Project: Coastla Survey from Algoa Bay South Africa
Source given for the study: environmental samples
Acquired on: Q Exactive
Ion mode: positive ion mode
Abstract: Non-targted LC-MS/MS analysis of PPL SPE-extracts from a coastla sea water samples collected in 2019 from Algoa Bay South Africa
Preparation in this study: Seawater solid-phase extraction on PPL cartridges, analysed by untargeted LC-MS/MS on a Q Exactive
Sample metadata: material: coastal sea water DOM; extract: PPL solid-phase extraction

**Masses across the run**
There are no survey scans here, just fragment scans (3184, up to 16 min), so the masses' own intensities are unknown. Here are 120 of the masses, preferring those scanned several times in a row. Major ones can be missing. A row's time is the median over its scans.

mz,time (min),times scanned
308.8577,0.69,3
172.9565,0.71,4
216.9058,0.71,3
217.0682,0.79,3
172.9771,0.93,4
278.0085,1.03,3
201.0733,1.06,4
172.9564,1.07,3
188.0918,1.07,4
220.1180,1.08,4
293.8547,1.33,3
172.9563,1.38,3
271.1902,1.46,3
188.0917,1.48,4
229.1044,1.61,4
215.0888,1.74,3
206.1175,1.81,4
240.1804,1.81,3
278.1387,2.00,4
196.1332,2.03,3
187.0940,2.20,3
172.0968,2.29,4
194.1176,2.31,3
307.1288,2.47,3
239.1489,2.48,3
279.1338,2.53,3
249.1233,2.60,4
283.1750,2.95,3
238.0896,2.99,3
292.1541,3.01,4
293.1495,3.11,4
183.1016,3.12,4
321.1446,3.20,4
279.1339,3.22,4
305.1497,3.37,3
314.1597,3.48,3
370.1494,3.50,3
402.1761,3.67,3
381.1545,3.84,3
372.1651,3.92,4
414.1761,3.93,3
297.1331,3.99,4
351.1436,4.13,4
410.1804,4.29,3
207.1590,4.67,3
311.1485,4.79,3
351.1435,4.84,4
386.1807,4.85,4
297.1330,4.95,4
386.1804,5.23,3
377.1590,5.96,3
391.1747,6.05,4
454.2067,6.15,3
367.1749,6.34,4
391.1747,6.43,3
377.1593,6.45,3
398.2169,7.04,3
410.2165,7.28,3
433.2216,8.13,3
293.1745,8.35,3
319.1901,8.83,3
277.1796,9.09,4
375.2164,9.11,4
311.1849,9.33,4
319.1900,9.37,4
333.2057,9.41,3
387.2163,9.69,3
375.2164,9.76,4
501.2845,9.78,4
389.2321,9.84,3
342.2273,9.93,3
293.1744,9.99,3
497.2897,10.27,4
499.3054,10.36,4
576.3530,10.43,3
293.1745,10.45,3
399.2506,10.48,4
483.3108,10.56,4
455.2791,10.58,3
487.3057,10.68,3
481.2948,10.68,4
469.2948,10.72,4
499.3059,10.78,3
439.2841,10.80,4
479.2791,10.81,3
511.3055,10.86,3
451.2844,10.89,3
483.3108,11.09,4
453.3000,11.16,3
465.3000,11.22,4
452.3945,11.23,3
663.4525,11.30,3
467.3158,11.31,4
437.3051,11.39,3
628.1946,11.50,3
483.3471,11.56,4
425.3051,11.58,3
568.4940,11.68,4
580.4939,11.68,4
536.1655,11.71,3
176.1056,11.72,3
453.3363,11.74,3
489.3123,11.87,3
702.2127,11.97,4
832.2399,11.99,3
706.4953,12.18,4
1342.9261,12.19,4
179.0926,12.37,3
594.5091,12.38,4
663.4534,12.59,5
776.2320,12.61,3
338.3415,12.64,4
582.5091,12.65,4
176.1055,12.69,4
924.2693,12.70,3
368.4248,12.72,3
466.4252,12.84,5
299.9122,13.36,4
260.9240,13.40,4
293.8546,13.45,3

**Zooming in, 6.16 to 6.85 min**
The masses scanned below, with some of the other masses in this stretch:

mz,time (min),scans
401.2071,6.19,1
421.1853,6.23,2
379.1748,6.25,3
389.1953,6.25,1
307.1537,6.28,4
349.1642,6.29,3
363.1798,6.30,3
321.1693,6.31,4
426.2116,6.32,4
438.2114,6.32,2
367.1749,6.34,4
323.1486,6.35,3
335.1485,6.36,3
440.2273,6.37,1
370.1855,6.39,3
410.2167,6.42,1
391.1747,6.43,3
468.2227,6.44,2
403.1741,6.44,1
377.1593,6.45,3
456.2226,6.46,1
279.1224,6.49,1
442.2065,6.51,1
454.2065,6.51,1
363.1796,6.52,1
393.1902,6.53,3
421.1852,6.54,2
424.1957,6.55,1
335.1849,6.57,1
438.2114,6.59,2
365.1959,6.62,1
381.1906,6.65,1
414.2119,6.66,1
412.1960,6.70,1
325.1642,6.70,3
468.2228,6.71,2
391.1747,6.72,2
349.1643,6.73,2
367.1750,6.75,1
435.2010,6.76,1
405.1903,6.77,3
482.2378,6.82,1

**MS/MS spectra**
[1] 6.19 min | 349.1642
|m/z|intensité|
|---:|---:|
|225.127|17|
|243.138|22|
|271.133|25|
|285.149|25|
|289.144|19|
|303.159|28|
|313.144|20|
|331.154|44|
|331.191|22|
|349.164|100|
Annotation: Composition C19H25O6+; not identified further. Estimated probability 1.00.
Fragment ions:
m/z 225.127 C16H17O+ (C3H8O5 lost)
m/z 243.138 C16H19O2+ (C3H6O4 lost)
m/z 271.133 C17H19O3+ (C2H6O3 lost)
m/z 285.149 C18H21O3+ (CH2O2 + H2O lost)
m/z 289.144 C17H21O4+ (C2H4O2 lost)
m/z 303.159 C18H23O4+ (CH2O2 lost)
m/z 313.144 C19H21O4+ (2 H2O lost)
m/z 331.154 C19H23O5+ (H2O lost)
m/z 349.164 precursor

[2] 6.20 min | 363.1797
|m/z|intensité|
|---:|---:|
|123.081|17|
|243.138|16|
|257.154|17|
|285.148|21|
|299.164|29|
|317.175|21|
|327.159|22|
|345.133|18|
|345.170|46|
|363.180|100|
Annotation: Composition C20H27O6+; not identified further. Estimated probability 1.00.
Fragment ions:
m/z 243.138 C16H19O2+ (C4H8O4 lost)
m/z 257.154 C17H21O2+ (C3H6O4 lost)
m/z 285.148 C18H21O3+ (C2H6O3 lost)
m/z 299.164 C19H23O3+ (CH2O2 + H2O lost)
m/z 317.175 C19H25O4+ (CH2O2 lost)
m/z 327.159 C20H23O4+ (2 H2O lost)
m/z 345.170 C20H25O5+ (H2O lost)
m/z 363.180 precursor

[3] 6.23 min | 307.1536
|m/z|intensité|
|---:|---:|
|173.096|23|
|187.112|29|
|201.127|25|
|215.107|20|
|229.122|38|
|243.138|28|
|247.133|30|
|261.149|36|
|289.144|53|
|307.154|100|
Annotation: Composition C17H23O5+; not identified further. Estimated probability 1.00.
Fragment ions:
m/z 201.127 C14H17O+ (C3H6O4 lost)
m/z 215.107 C14H15O2+ (C3H8O3 lost)
m/z 229.122 C15H17O2+ (C2H6O3 lost)
m/z 243.138 C16H19O2+ (CH2O2 + H2O lost)
m/z 247.133 C15H19O3+ (C2H4O2 lost)
m/z 261.149 C16H21O3+ (CH2O2 lost)
m/z 289.144 C17H21O4+ (H2O lost)
m/z 307.154 precursor

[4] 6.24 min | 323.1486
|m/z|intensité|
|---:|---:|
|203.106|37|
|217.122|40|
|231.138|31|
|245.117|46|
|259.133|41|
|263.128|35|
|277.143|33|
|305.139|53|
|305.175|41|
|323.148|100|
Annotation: Composition C17H23O6+; not identified further. Estimated probability 1.00.
Fragment ions:
m/z 203.106 C13H15O2+ (C4H8O4 lost)
m/z 217.122 C14H17O2+ (C3H6O4 lost)
m/z 231.138 C15H19O2+ (C2H4O4 lost)
m/z 245.117 C15H17O3+ (C2H6O3 lost)
m/z 259.133 C16H19O3+ (CH2O2 + H2O lost)
m/z 263.128 C15H19O4+ (C2H4O2 lost)
m/z 277.143 C16H21O4+ (CH2O2 lost)
m/z 305.139 C17H21O5+ (H2O lost)
m/z 323.148 precursor

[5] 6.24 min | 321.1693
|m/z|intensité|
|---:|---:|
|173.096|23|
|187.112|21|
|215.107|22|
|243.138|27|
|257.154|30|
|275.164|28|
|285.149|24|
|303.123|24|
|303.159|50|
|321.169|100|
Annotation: Composition C18H25O5+; not identified further. Estimated probability 1.00.
Fragment ions:
m/z 215.107 C14H15O2+ (C4H10O3 lost)
m/z 243.138 C16H19O2+ (C2H6O3 lost)
m/z 257.154 C17H21O2+ (CH2O2 + H2O lost)
m/z 275.164 C17H23O3+ (CH2O2 lost)
m/z 285.149 C18H21O3+ (2 H2O lost)
m/z 303.159 C18H23O4+ (H2O lost)
m/z 321.169 precursor

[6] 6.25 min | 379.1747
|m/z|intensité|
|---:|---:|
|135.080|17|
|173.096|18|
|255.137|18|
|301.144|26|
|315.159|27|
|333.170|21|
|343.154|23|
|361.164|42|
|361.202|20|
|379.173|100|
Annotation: Composition C20H27O7+; not identified further. Estimated probability 1.00.
Fragment ions:
m/z 255.137 C17H19O2+ (C3H8O5 lost)
m/z 301.144 C18H21O4+ (C2H6O3 lost)
m/z 315.159 C19H23O4+ (CH2O2 + H2O lost)
m/z 333.170 C19H25O5+ (CH2O2 lost)
m/z 343.154 C20H23O5+ (2 H2O lost)
m/z 361.164 C20H25O6+ (H2O lost)
m/z 379.173 precursor

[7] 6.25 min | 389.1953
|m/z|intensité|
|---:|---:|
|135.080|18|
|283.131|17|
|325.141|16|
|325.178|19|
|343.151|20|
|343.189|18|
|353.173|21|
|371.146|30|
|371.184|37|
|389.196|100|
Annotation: Ion formula probably C22H29O6+. This ion alone may not settle the call. Estimated probability 0.71.

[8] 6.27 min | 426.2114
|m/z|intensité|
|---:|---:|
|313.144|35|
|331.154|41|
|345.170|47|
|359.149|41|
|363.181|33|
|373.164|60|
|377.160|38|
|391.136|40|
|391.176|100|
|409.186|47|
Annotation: Ion C21H32NO8+, likely [M+NH4]+ of C21H28O8; structure open. Estimated probability 0.94.
Fragment ions:
m/z 313.144 C19H21O4+
m/z 331.154 C19H23O5+
m/z 345.170 C20H25O5+
m/z 359.149 C20H23O6+
m/z 363.181 C20H27O6+ (CH5NO2 lost)
m/z 373.164 C21H25O6+ (2 H2O + NH3 lost)
m/z 377.160 C20H25O7+
m/z 391.176 C21H27O7+ (H2O + NH3 lost)
m/z 409.186 C21H29O8+ (NH3 lost)

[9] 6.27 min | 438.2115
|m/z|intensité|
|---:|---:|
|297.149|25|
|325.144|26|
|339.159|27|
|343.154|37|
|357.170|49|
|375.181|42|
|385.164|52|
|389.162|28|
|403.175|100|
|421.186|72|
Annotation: Ion C22H32NO8+, likely [M+NH4]+ of C22H28O8; structure open. Estimated probability 0.94.
Fragment ions:
m/z 297.149 C19H21O3+
m/z 325.144 C20H21O4+
m/z 339.159 C21H23O4+
m/z 343.154 C20H23O5+
m/z 357.170 C21H25O5+
m/z 375.181 C21H27O6+ (CH5NO2 lost)
m/z 385.164 C22H25O6+ (2 H2O + NH3 lost)
m/z 403.175 C22H27O7+ (H2O + NH3 lost)
m/z 421.186 C22H29O8+ (NH3 lost)

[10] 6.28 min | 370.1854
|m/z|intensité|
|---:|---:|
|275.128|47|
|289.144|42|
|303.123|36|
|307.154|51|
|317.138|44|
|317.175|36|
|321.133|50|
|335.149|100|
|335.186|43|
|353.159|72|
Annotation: Ion C18H28NO7+, likely [M+NH4]+ of C18H24O7; structure open. Estimated probability 0.98.
Fragment ions:
m/z 275.128 C16H19O4+
m/z 289.144 C17H21O4+
m/z 303.123 C17H19O5+
m/z 307.154 C17H23O5+ (CH5NO2 lost)
m/z 317.138 C18H21O5+ (2 H2O + NH3 lost)
m/z 321.133 C17H21O6+
m/z 335.149 C18H23O6+ (H2O + NH3 lost)
m/z 353.159 C18H25O7+ (NH3 lost)

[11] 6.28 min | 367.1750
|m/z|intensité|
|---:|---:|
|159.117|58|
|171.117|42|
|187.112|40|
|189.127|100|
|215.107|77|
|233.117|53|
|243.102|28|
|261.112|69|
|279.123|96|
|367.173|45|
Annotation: Composition C19H27O7+; not identified further. Estimated probability 1.00.
Fragment ions:
m/z 171.117 C13H15+ (C6H12O7 lost)
m/z 189.127 C13H17O+ (C6H10O6 lost)
m/z 215.107 C14H15O2+ (C5H12O5 lost)
m/z 233.117 C14H17O3+ (C5H10O4 lost)
m/z 261.112 C15H17O4+ (C4H10O3 lost)
m/z 279.123 C15H19O5+ (C4H8O2 lost)
m/z 367.173 precursor

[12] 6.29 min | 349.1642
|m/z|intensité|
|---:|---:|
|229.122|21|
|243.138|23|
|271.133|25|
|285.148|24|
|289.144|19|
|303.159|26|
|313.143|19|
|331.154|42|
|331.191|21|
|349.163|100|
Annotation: Composition C19H25O6+; not identified further. Estimated probability 1.00.
Fragment ions:
m/z 229.122 C15H17O2+ (C4H8O4 lost)
m/z 243.138 C16H19O2+ (C3H6O4 lost)
m/z 271.133 C17H19O3+ (C2H6O3 lost)
m/z 285.148 C18H21O3+ (CH2O2 + H2O lost)
m/z 289.144 C17H21O4+ (C2H4O2 lost)
m/z 303.159 C18H23O4+ (CH2O2 lost)
m/z 313.143 C19H21O4+ (2 H2O lost)
m/z 331.154 C19H23O5+ (H2O lost)
m/z 349.163 precursor

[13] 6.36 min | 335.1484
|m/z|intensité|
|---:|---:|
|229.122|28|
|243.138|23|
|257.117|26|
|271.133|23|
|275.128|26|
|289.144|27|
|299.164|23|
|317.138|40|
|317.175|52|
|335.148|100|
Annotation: Ion C18H23O6+, likely [M+H]+ of C18H22O6; structure open. Estimated probability 0.71.
Fragment ions:
m/z 229.122 C15H17O2+ (C3H6O4 lost)
m/z 243.138 C16H19O2+ (C2H4O4 lost)
m/z 257.117 C16H17O3+ (C2H6O3 lost)
m/z 271.133 C17H19O3+ (CH2O2 + H2O lost)
m/z 275.128 C16H19O4+ (C2H4O2 lost)
m/z 289.144 C17H21O4+ (CH2O2 lost)
m/z 317.138 C18H21O5+ (H2O lost)
m/z 335.148 precursor

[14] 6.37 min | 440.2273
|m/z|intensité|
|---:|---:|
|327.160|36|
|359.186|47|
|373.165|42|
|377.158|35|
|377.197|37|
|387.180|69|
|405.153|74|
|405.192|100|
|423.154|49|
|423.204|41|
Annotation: Ion C22H34NO8+, likely [M+NH4]+ of C22H30O8; structure open. Estimated probability 0.90.
Fragment ions:
m/z 327.160 C20H23O4+
m/z 359.186 C21H27O5+
m/z 373.165 C21H25O6+
m/z 377.197 C21H29O6+ (CH5NO2 lost)
m/z 387.180 C22H27O6+ (2 H2O + NH3 lost)
m/z 405.192 C22H29O7+ (H2O + NH3 lost)

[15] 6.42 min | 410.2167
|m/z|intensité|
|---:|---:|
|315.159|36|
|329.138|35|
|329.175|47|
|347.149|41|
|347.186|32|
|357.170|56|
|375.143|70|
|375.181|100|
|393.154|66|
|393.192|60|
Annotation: Ion C21H32NO7+, likely [M+NH4]+ of C21H28O7; structure open. Estimated probability 0.96.
Fragment ions:
m/z 315.159 C19H23O4+
m/z 329.138 C19H21O5+
m/z 329.175 C20H25O4+
m/z 347.149 C19H23O6+
m/z 347.186 C20H27O5+ (CH5NO2 lost)
m/z 357.170 C21H25O5+ (2 H2O + NH3 lost)
m/z 375.181 C21H27O6+ (H2O + NH3 lost)
m/z 393.192 C21H29O7+ (NH3 lost)

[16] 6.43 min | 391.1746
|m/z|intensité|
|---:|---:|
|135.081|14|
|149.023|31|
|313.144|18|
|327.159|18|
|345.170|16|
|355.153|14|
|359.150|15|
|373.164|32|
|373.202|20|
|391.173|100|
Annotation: Composition C21H27O7+; not identified further. Estimated probability 1.00.
Fragment ions:
m/z 149.023 C8H5O3+
m/z 313.144 C19H21O4+ (C2H6O3 lost)
m/z 327.159 C20H23O4+ (CH2O2 + H2O lost)
m/z 345.170 C20H25O5+ (CH2O2 lost)
m/z 359.150 C20H23O6+ (CH4O lost)
m/z 373.164 C21H25O6+ (H2O lost)
m/z 391.173 precursor

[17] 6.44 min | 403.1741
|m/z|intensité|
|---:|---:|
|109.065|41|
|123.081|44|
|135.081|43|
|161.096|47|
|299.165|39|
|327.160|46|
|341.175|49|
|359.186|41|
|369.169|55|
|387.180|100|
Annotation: Likely metal adduct ion. Estimated probability 0.54.

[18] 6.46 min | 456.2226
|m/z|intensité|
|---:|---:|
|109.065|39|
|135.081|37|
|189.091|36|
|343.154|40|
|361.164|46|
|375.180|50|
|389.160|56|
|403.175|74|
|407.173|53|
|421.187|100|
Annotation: Ion C22H34NO9+, likely [M+NH4]+ of C22H30O9; structure open. Estimated probability 0.95.
Fragment ions:
m/z 109.065 C7H9O+
m/z 189.091 C12H13O2+
m/z 343.154 C20H23O5+
m/z 361.164 C20H25O6+
m/z 375.180 C21H27O6+
m/z 389.160 C21H25O7+
m/z 403.175 C22H27O7+ (2 H2O + NH3 lost)
m/z 421.187 C22H29O8+ (H2O + NH3 lost)

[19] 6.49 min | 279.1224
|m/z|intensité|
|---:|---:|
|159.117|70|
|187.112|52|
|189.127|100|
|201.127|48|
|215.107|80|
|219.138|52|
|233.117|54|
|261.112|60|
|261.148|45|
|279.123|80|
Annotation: Composition C15H19O5+; not identified further. Estimated probability 1.00.
Fragment ions:
m/z 189.127 C13H17O+ (C2H2O4 lost)
m/z 201.127 C14H17O+ (CH2O4 lost)
m/z 215.107 C14H15O2+ (CH2O2 + H2O lost)
m/z 233.117 C14H17O3+ (CH2O2 lost)
m/z 261.112 C15H17O4+ (H2O lost)
m/z 279.123 precursor

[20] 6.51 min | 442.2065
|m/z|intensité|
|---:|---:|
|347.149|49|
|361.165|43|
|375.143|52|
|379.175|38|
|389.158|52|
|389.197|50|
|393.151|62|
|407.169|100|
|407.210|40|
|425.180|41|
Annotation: Ion C21H32NO9+, likely [M+NH4]+ of C21H28O9; structure open. Estimated probability 0.98.
Fragment ions:
m/z 347.149 C19H23O6+
m/z 361.165 C20H25O6+
m/z 375.143 C20H23O7+
m/z 379.175 C20H27O7+ (CH5NO2 lost)

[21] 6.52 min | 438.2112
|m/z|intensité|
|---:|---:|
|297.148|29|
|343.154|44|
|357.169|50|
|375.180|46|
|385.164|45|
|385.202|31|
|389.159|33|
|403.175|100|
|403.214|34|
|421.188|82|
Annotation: Ion C22H32NO8+, likely [M+NH4]+ of C22H28O8; structure open. Estimated probability 0.95.
Fragment ions:
m/z 297.148 C19H21O3+
m/z 343.154 C20H23O5+
m/z 357.169 C21H25O5+
m/z 375.180 C21H27O6+ (CH5NO2 lost)
m/z 389.159 C21H25O7+
m/z 403.175 C22H27O7+ (H2O + NH3 lost)

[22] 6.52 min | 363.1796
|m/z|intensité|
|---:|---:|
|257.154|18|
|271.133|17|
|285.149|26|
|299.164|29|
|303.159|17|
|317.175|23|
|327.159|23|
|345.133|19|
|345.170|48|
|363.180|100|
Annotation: Composition C20H27O6+; not identified further. Estimated probability 1.00.
Fragment ions:
m/z 257.154 C17H21O2+ (C3H6O4 lost)
m/z 271.133 C17H19O3+ (C3H8O3 lost)
m/z 285.149 C18H21O3+ (C2H6O3 lost)
m/z 299.164 C19H23O3+ (CH2O2 + H2O lost)
m/z 303.159 C18H23O4+ (C2H4O2 lost)
m/z 317.175 C19H25O4+ (CH2O2 lost)
m/z 327.159 C20H23O4+ (2 H2O lost)
m/z 345.170 C20H25O5+ (H2O lost)
m/z 363.180 precursor

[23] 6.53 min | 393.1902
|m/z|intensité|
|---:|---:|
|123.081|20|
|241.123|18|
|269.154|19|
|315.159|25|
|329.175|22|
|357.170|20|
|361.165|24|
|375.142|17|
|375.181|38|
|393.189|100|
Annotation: Ion C21H29O7+, likely [M+H]+ of C21H28O7; structure open. Estimated probability 0.87.
Fragment ions:
m/z 241.123 C16H17O2+ (C5H12O5 lost)
m/z 269.154 C18H21O2+ (C3H8O5 lost)
m/z 315.159 C19H23O4+ (C2H6O3 lost)
m/z 329.175 C20H25O4+ (CH2O2 + H2O lost)
m/z 357.170 C21H25O5+ (2 H2O lost)
m/z 361.165 C20H25O6+ (CH4O lost)
m/z 375.181 C21H27O6+ (H2O lost)
m/z 393.189 precursor

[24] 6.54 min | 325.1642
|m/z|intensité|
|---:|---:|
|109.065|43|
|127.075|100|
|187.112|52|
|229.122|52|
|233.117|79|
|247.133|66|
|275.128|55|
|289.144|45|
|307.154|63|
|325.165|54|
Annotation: Ion C17H25O6+, likely [M+H]+ of C17H24O6; structure open. Estimated probability 0.86.
Fragment ions:
m/z 109.065 C7H9O+
m/z 127.075 C7H11O2+ (C10H14O4 lost)
m/z 229.122 C15H17O2+
m/z 233.117 C14H17O3+ (C3H8O3 lost)
m/z 247.133 C15H19O3+ (C2H6O3 lost)
m/z 275.128 C16H19O4+
m/z 289.144 C17H21O4+ (2 H2O lost)
m/z 307.154 C17H23O5+ (H2O lost)
m/z 325.165 precursor

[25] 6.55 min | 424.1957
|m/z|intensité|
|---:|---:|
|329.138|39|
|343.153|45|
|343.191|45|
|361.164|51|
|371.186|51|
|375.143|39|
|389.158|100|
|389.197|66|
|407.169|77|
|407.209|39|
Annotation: Ion C21H30NO8+, likely [M+NH4]+ of C21H26O8; structure open. Estimated probability 0.93.
Fragment ions:
m/z 329.138 C19H21O5+
m/z 361.164 C20H25O6+ (CH5NO2 lost)
m/z 375.143 C20H23O7+

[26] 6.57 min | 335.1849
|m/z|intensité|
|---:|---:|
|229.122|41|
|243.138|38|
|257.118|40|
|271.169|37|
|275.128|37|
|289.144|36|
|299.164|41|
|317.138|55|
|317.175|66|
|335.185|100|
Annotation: Composition C19H27O5+; not identified further. Estimated probability 1.00.
Fragment ions:
m/z 229.122 C15H17O2+ (C4H10O3 lost)
m/z 243.138 C16H19O2+ (C3H8O3 lost)
m/z 257.118 C16H17O3+
m/z 271.169 C18H23O2+ (CH2O2 + H2O lost)
m/z 275.128 C16H19O4+ (C3H8O lost)
m/z 289.144 C17H21O4+ (C2H6O lost)
m/z 299.164 C19H23O3+ (2 H2O lost)
m/z 317.175 C19H25O4+ (H2O lost)
m/z 335.185 precursor

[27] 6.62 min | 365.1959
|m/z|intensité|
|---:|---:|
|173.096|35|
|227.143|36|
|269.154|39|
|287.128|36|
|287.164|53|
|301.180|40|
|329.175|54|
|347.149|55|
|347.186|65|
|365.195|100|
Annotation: Composition C20H29O6+; not identified further. Estimated probability 0.99.
Fragment ions:
m/z 227.143 C16H19O+ (C4H10O5 lost)
m/z 269.154 C18H21O2+
m/z 287.128 C17H19O4+
m/z 287.164 C18H23O3+ (C2H6O3 lost)
m/z 301.180 C19H25O3+ (CH2O2 + H2O lost)
m/z 329.175 C20H25O4+ (2 H2O lost)
m/z 347.186 C20H27O5+ (H2O lost)
m/z 365.195 precursor

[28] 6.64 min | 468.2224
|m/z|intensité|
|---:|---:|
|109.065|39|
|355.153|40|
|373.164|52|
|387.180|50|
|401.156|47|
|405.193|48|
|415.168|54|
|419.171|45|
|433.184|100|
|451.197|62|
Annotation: Ion C23H34NO9+, likely [M+NH4]+ of C23H30O9; structure open. Estimated probability 0.97.
Fragment ions:
m/z 109.065 C7H9O+
m/z 355.153 C21H23O5+
m/z 373.164 C21H25O6+
m/z 387.180 C22H27O6+
m/z 419.171 C22H27O8+
m/z 451.197 C23H31O9+ (NH3 lost)

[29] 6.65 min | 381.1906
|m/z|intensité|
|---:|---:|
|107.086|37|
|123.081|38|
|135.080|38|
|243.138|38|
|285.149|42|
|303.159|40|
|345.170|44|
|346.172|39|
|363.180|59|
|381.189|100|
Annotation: Composition C20H29O7+; not identified further. Estimated probability 1.00.
Fragment ions:
m/z 107.086 C8H11+
m/z 243.138 C16H19O2+ (C4H10O5 lost)
m/z 285.149 C18H21O3+
m/z 303.159 C18H23O4+ (C2H6O3 lost)
m/z 345.170 C20H25O5+ (2 H2O lost)
m/z 363.180 C20H27O6+ (H2O lost)
m/z 381.189 precursor

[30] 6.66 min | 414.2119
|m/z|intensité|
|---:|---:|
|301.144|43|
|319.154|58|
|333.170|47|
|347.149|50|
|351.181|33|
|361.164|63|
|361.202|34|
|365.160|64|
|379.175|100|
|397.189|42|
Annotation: Ion C20H32NO8+, likely [M+NH4]+ of C20H28O8; structure open. Estimated probability 0.97.
Fragment ions:
m/z 301.144 C18H21O4+
m/z 319.154 C18H23O5+
m/z 333.170 C19H25O5+
m/z 347.149 C19H23O6+
m/z 351.181 C19H27O6+ (CH5NO2 lost)
m/z 365.160 C19H25O7+
m/z 379.175 C20H27O7+ (H2O + NH3 lost)

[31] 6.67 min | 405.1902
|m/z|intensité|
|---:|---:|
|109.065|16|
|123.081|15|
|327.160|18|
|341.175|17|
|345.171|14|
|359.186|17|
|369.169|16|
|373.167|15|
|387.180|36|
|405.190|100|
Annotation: Composition C22H29O7+; not identified further. Estimated probability 1.00.
Fragment ions:
m/z 109.065 C7H9O+
m/z 327.160 C20H23O4+ (C2H6O3 lost)
m/z 341.175 C21H25O4+ (CH2O2 + H2O lost)
m/z 345.171 C20H25O5+ (C2H4O2 lost)
m/z 359.186 C21H27O5+ (CH2O2 lost)
m/z 369.169 C22H25O5+ (2 H2O lost)
m/z 387.180 C22H27O6+ (H2O lost)
m/z 405.190 precursor

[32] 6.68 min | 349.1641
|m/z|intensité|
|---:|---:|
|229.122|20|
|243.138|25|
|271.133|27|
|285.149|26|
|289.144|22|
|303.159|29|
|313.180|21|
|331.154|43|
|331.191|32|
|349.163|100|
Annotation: Ion C19H25O6+, likely [M+H]+ of C19H24O6; structure open. Estimated probability 0.86.
Fragment ions:
m/z 229.122 C15H17O2+ (C4H8O4 lost)
m/z 243.138 C16H19O2+ (C3H6O4 lost)
m/z 271.133 C17H19O3+ (C2H6O3 lost)
m/z 285.149 C18H21O3+ (CH2O2 + H2O lost)
m/z 289.144 C17H21O4+ (C2H4O2 lost)
m/z 303.159 C18H23O4+ (CH2O2 lost)
m/z 331.154 C19H23O5+ (H2O lost)
m/z 349.163 precursor

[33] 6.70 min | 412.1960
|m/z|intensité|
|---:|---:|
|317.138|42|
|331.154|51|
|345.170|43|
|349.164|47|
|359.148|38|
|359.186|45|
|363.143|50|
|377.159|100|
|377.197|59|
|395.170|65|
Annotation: Ion C20H30NO8+, likely [M+NH4]+ of C20H26O8; structure open. Estimated probability 0.97.
Fragment ions:
m/z 317.138 C18H21O5+
m/z 331.154 C19H23O5+
m/z 349.164 C19H25O6+ (CH5NO2 lost)
m/z 363.143 C19H23O7+
m/z 395.170 C20H27O8+ (NH3 lost)

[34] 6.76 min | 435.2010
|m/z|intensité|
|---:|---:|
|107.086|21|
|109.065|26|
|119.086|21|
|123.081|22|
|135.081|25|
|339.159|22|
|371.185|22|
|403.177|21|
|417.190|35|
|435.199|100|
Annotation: Composition C23H31O8+; not identified further. Estimated probability 1.00.
Fragment ions:
m/z 107.086 C8H11+
m/z 109.065 C7H9O+
m/z 119.086 C9H11+
m/z 339.159 C21H23O4+
m/z 371.185 C22H27O5+ (CH2O2 + H2O lost)
m/z 435.199 precursor

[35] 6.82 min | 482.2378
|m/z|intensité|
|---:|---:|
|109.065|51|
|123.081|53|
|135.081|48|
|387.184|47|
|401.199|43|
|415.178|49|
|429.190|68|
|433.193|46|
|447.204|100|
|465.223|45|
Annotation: Composition C24H36NO9+; not identified further. Estimated probability 1.00.
Fragment ions:
m/z 109.065 C7H9O+

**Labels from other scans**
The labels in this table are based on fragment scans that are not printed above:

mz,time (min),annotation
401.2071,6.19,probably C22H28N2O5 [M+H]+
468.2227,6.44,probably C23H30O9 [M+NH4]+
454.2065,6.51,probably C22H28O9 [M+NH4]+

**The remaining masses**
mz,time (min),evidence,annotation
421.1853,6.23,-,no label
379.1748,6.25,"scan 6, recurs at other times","C20H27O7+ (perhaps background, or a peak's tail)"
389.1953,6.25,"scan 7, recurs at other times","tentatively C22H29O6+ (perhaps background, or a peak's tail)"
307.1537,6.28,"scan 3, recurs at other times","C17H23O5+ (perhaps background, or a peak's tail)"
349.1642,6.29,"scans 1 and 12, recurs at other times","C19H25O6+ (perhaps background, or a peak's tail)"
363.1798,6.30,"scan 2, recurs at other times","C20H27O6+ (perhaps background, or a peak's tail)"
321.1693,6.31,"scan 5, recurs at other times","C18H25O5+ (perhaps background, or a peak's tail)"
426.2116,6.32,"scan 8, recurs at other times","probably C21H28O8 [M+NH4]+ (perhaps background, or a peak's tail)"
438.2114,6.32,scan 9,probably C22H28O8 [M+NH4]+
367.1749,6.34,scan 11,C19H27O7+
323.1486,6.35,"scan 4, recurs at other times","C17H23O6+ (perhaps background, or a peak's tail)"
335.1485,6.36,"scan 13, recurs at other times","probably C18H22O6 [M+H]+ (perhaps background, or a peak's tail)"
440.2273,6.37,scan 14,probably C22H30O8 [M+NH4]+
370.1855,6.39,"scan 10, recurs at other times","probably C18H24O7 [M+NH4]+ (perhaps background, or a peak's tail)"
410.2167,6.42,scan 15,probably C21H28O7 [M+NH4]+
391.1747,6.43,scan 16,C21H27O7+
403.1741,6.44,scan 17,probably a metal adduct ion
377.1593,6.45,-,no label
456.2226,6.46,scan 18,probably C22H30O9 [M+NH4]+
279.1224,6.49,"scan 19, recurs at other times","C15H19O5+ (perhaps background, or a peak's tail)"
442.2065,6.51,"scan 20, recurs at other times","probably C21H28O9 [M+NH4]+ (perhaps background, or a peak's tail)"
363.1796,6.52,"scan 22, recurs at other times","C20H27O6+ (perhaps background, or a peak's tail)"
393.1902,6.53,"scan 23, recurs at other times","probably C21H28O7 [M+H]+ (perhaps background, or a peak's tail)"
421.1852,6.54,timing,probably [M+H]+ of the molecule that gives 438.2114 (C22H28O8)
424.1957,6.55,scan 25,probably C21H26O8 [M+NH4]+
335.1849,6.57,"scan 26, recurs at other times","C19H27O5+ (perhaps background, or a peak's tail)"
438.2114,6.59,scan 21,probably C22H28O8 [M+NH4]+
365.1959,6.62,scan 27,C20H29O6+
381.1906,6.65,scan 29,C20H29O7+
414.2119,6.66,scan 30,probably C20H28O8 [M+NH4]+
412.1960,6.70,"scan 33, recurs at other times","probably C20H26O8 [M+NH4]+ (perhaps background, or a peak's tail)"
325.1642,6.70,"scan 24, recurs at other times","probably C17H24O6 [M+H]+ (perhaps background, or a peak's tail)"
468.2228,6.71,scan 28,probably C23H30O9 [M+NH4]+
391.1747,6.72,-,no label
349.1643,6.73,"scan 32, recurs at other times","probably C19H24O6 [M+H]+ (perhaps background, or a peak's tail)"
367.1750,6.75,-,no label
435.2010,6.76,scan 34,C23H31O8+
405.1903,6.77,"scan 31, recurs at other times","C22H29O7+ (perhaps background, or a peak's tail)"
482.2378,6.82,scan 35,C24H36NO9+

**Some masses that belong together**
- At 6.59 min, 2 masses probably come from one molecule, C22H28O8: 438.2114 [M+NH4]+ and 421.1852 [M+H]+.